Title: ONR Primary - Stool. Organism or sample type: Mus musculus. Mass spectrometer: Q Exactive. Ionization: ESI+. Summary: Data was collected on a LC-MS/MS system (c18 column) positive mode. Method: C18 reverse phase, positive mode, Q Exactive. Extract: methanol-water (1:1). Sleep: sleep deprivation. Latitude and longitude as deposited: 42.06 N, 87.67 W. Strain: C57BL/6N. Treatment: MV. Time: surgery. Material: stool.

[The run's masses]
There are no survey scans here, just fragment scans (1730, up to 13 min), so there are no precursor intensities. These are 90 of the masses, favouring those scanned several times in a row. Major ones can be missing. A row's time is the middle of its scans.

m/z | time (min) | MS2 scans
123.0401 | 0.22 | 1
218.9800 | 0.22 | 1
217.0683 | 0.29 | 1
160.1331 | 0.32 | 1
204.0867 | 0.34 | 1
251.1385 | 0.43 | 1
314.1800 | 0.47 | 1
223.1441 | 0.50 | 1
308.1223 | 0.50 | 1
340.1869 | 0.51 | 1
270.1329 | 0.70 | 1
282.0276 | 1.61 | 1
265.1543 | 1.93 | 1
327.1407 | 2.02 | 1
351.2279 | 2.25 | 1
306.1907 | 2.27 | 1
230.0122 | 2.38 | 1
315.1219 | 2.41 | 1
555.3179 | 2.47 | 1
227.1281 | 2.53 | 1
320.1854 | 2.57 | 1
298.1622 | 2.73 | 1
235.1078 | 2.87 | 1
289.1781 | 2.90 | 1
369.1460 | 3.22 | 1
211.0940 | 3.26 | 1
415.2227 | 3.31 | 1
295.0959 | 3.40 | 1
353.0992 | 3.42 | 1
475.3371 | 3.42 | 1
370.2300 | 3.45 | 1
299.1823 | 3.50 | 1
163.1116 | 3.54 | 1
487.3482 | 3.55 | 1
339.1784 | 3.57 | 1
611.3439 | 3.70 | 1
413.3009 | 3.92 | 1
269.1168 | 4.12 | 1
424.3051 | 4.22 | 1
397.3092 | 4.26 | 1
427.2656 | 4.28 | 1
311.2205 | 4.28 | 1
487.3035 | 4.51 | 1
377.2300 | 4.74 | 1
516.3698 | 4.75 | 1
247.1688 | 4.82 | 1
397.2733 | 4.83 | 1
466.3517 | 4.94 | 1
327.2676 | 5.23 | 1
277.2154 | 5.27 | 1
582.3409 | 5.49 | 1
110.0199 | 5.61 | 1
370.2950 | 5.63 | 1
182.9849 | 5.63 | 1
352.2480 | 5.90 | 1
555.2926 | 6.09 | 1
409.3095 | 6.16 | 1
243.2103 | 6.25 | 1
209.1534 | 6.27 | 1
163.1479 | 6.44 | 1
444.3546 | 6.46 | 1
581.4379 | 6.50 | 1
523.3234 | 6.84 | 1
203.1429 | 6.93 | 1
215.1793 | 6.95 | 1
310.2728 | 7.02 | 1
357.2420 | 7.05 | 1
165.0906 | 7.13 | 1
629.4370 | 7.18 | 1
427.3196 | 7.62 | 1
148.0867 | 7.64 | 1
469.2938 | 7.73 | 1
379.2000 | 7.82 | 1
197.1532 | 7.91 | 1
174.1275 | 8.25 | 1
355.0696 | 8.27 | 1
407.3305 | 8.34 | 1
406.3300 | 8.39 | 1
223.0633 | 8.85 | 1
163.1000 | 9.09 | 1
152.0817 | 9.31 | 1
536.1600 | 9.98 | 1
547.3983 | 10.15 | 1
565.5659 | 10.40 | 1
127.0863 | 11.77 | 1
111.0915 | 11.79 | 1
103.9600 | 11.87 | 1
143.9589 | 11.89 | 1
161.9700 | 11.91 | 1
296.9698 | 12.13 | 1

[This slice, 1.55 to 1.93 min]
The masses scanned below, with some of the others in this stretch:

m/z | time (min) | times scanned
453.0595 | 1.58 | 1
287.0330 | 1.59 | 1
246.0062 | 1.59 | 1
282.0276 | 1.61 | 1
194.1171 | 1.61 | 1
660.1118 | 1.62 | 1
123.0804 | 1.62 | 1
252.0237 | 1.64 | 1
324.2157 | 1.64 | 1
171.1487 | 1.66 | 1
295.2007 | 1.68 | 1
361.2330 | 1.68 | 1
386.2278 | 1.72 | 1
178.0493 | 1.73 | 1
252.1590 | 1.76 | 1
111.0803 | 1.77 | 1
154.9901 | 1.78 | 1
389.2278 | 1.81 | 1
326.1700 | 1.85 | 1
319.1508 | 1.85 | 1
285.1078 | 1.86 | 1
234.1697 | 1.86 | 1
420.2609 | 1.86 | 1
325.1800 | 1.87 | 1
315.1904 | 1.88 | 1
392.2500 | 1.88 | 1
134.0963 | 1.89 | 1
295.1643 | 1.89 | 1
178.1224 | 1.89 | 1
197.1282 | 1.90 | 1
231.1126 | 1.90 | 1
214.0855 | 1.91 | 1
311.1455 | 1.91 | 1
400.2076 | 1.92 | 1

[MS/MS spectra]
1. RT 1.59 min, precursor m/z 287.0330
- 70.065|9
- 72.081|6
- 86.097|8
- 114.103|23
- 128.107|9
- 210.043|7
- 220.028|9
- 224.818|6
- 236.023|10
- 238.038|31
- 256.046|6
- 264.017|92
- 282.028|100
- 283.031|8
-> Fragments with one fitting formula: 86.097 C5H12N+, 72.081 C4H10N+, 70.065 C4H8N+. No formula scored well. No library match.

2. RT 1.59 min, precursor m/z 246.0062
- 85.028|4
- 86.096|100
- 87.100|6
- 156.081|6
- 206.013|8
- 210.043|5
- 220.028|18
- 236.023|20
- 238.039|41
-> No formula scored well. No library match.

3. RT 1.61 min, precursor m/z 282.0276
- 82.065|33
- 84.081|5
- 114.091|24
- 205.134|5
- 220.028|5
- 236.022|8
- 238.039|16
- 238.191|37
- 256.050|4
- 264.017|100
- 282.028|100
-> Precursor loses H2O to 264.017, CO2 to 238.039. Fragments with one fitting formula: 114.091 C6H12NO+, 82.065 C5H8N+. No formula scored well. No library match.

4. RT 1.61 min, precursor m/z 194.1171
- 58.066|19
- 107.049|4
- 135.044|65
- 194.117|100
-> Precursor loses C3H9N to 135.044. Assigned ions: 135.044 C8H7O2+, 58.066 C3H8N+. Likely formula C11H16NO2 ([M]+, ion C11H16NO2+). Confidence 0.88.
Ranked candidates for C11H16NO2 [M]+:
  (4-carboxyphenyl)methyl-trimethylazanium, C[N+](C)(C)Cc1ccc(C(=O)O)cc1: 0.50
  (3-carboxyphenyl)methyl-trimethylazanium, C[N+](C)(C)Cc1cccc(C(=O)O)c1: 0.06
  not listed: 0.44

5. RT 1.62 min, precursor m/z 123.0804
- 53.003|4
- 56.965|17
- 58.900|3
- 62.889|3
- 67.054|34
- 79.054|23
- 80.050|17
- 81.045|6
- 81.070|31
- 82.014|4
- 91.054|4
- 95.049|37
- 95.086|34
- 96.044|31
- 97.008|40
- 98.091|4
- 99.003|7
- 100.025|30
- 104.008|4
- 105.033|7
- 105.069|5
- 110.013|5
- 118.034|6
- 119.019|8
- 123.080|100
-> Precursor loses H2O to 105.069, CO to 95.086, C2H4 to 95.049, C2H2O to 81.070. Peaks explained: 105.069 C8H9+, 95.086 C7H11+, 95.049 C6H7O+, 81.070 C6H9+, 79.054 C6H7+, 67.054 C5H7+. The ion is C8H11O+.

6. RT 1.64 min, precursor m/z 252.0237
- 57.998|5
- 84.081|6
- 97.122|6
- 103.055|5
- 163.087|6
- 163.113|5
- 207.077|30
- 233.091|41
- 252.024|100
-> No formula scored well. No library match.

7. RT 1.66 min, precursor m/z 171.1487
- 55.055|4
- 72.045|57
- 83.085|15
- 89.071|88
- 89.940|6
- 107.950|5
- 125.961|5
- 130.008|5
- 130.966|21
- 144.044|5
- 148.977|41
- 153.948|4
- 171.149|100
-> [M+H]+ of C9H18N2O; best candidate, uncertain: 3-Cyclohexyl-1,1-dimethylurea, CN(C)C(=O)NC1CCCCC1. Confidence 0.59.
Ranked candidates for C9H18N2O [M+H]+:
  3-Cyclohexyl-1,1-dimethylurea, CN(C)C(=O)NC1CCCCC1: 0.59
  not listed: 0.41

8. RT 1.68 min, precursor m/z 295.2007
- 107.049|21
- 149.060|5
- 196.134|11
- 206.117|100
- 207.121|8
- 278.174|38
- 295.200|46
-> Precursor loses NH3 to 278.174. The ion is C16H27N2O3+. This scan alone may not settle the call. Confidence 0.94.

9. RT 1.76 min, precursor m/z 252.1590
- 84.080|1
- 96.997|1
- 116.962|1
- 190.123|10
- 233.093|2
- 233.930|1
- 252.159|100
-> Tentative composition C14H22NO3+. Confidence 0.71.

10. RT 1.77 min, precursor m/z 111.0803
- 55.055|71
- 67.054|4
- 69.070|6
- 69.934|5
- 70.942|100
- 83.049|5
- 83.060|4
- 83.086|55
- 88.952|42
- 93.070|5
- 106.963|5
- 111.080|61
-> Precursor loses CO to 83.086. Peaks explained: 83.086 C6H11+, 83.049 C5H7O+, 69.070 C5H9+, 55.055 C4H7+. The ion is C7H11O+.

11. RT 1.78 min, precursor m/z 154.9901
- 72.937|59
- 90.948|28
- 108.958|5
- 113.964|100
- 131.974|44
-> Likely inorganic or metal-containing ion. Confidence 0.80.

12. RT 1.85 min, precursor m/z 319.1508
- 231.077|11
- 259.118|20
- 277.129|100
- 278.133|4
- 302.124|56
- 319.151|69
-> Precursor loses NH3 to 302.124. Tentative composition C14H19N6O3+. Confidence 0.77.

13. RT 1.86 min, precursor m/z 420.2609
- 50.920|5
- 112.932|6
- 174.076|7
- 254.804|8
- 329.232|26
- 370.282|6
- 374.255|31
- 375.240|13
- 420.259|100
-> Precursor loses CH3NO to 375.240, CH2O2 to 374.255. No formula scored well. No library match.

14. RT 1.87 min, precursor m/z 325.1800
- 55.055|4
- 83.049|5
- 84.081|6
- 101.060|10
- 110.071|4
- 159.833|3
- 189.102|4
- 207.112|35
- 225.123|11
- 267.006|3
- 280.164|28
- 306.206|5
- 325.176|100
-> Fragments with one fitting formula: 110.071 C5H8N3+, 101.060 C5H9O2+, 84.081 C5H10N+, 83.049 C5H7O+, 55.055 C4H7+. Commonly read as 84.081 (lysine or pipecolate immonium), though other structures fit. No formula scored well. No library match.

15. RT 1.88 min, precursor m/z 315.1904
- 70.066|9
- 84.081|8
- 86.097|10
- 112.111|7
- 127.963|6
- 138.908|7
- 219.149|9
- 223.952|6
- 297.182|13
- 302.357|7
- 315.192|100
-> Precursor loses C8H13NO5 to 112.111. The ion is C15H27N2O5+. This scan alone may not settle the call. Confidence 0.96.

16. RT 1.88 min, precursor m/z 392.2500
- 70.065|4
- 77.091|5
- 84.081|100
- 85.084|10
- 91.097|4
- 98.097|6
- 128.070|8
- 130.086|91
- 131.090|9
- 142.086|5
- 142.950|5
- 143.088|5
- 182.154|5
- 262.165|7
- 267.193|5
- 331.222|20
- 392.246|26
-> Fragments with one fitting formula: 130.086 C6H12NO2+, 128.070 C6H10NO2+, 98.097 C6H12N+, 84.081 C5H10N+. Commonly read as 84.081 (lysine or pipecolate immonium), though other structures fit. No formula scored well. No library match.

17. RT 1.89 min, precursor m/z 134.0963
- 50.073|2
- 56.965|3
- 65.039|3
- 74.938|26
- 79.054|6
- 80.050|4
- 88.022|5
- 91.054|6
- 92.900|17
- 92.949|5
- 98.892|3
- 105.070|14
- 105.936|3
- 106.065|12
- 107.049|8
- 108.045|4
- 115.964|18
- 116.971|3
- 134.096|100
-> Precursor loses C2H4 to 106.065. The ion is C9H12N+. Possibly formed in the source.

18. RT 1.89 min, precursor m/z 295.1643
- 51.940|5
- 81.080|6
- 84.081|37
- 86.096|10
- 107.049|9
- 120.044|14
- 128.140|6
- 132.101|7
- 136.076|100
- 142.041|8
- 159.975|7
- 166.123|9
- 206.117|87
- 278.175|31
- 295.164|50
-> Likely formula C15H22N2O4 ([M+H]+, ion C15H23N2O4+). This scan alone may not settle the call. Confidence 0.71.
Ranked candidates for C15H22N2O4 [M+H]+:
  methyl 4-amino-N-(tert-butoxycarbonyl)phenylalaninate, COC(=O)C(Cc1ccc(N)cc1)NC(=O)OC(C)(C)C: 0.17
  not listed: 0.83

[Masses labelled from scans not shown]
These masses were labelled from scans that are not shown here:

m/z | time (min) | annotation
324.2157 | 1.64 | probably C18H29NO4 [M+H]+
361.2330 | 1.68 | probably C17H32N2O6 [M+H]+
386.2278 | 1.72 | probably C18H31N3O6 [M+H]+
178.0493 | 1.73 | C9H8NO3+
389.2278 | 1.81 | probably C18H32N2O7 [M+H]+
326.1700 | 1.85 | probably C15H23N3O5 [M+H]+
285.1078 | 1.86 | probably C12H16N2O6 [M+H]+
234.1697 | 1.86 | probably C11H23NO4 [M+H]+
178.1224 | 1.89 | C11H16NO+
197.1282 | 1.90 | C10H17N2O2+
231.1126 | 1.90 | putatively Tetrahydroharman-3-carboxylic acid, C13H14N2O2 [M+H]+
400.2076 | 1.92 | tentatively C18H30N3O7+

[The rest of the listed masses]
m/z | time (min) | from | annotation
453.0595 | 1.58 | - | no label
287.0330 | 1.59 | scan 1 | no label
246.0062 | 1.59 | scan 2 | no label
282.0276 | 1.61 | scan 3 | no label
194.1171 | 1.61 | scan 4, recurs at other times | probably C11H16NO2 [M]+ (perhaps background, or a peak's tail)
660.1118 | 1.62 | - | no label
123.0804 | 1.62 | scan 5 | probably C8H11O+
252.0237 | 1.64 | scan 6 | no label
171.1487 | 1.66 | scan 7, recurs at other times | tentatively 3-Cyclohexyl-1,1-dimethylurea, C9H18N2O [M+H]+ (perhaps background, or a peak's tail)
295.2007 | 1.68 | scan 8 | probably C16H27N2O3+
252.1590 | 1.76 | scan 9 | tentatively C14H22NO3+
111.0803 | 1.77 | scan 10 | probably C7H11O+
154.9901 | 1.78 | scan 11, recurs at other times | probably an inorganic or metal-containing ion (perhaps background, or a peak's tail)
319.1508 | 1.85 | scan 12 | tentatively C14H19N6O3+
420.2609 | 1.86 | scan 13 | no label
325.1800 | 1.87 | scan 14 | no label
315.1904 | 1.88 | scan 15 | probably C15H27N2O5+
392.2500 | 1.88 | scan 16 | no label
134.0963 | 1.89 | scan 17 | probably C9H12N+
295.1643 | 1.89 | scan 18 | probably C15H22N2O4 [M+H]+
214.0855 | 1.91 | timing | probably [M+H-NH3]+ of the molecule that gives 231.1126 (putatively Tetrahydroharman-3-carboxylic acid)
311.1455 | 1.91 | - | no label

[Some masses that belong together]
- At 1.90 min, 2 masses probably come from one molecule, putatively Tetrahydroharman-3-carboxylic acid (C13H14N2O2): 231.1126 [M+H]+ and 214.0855 [M+H-NH3]+.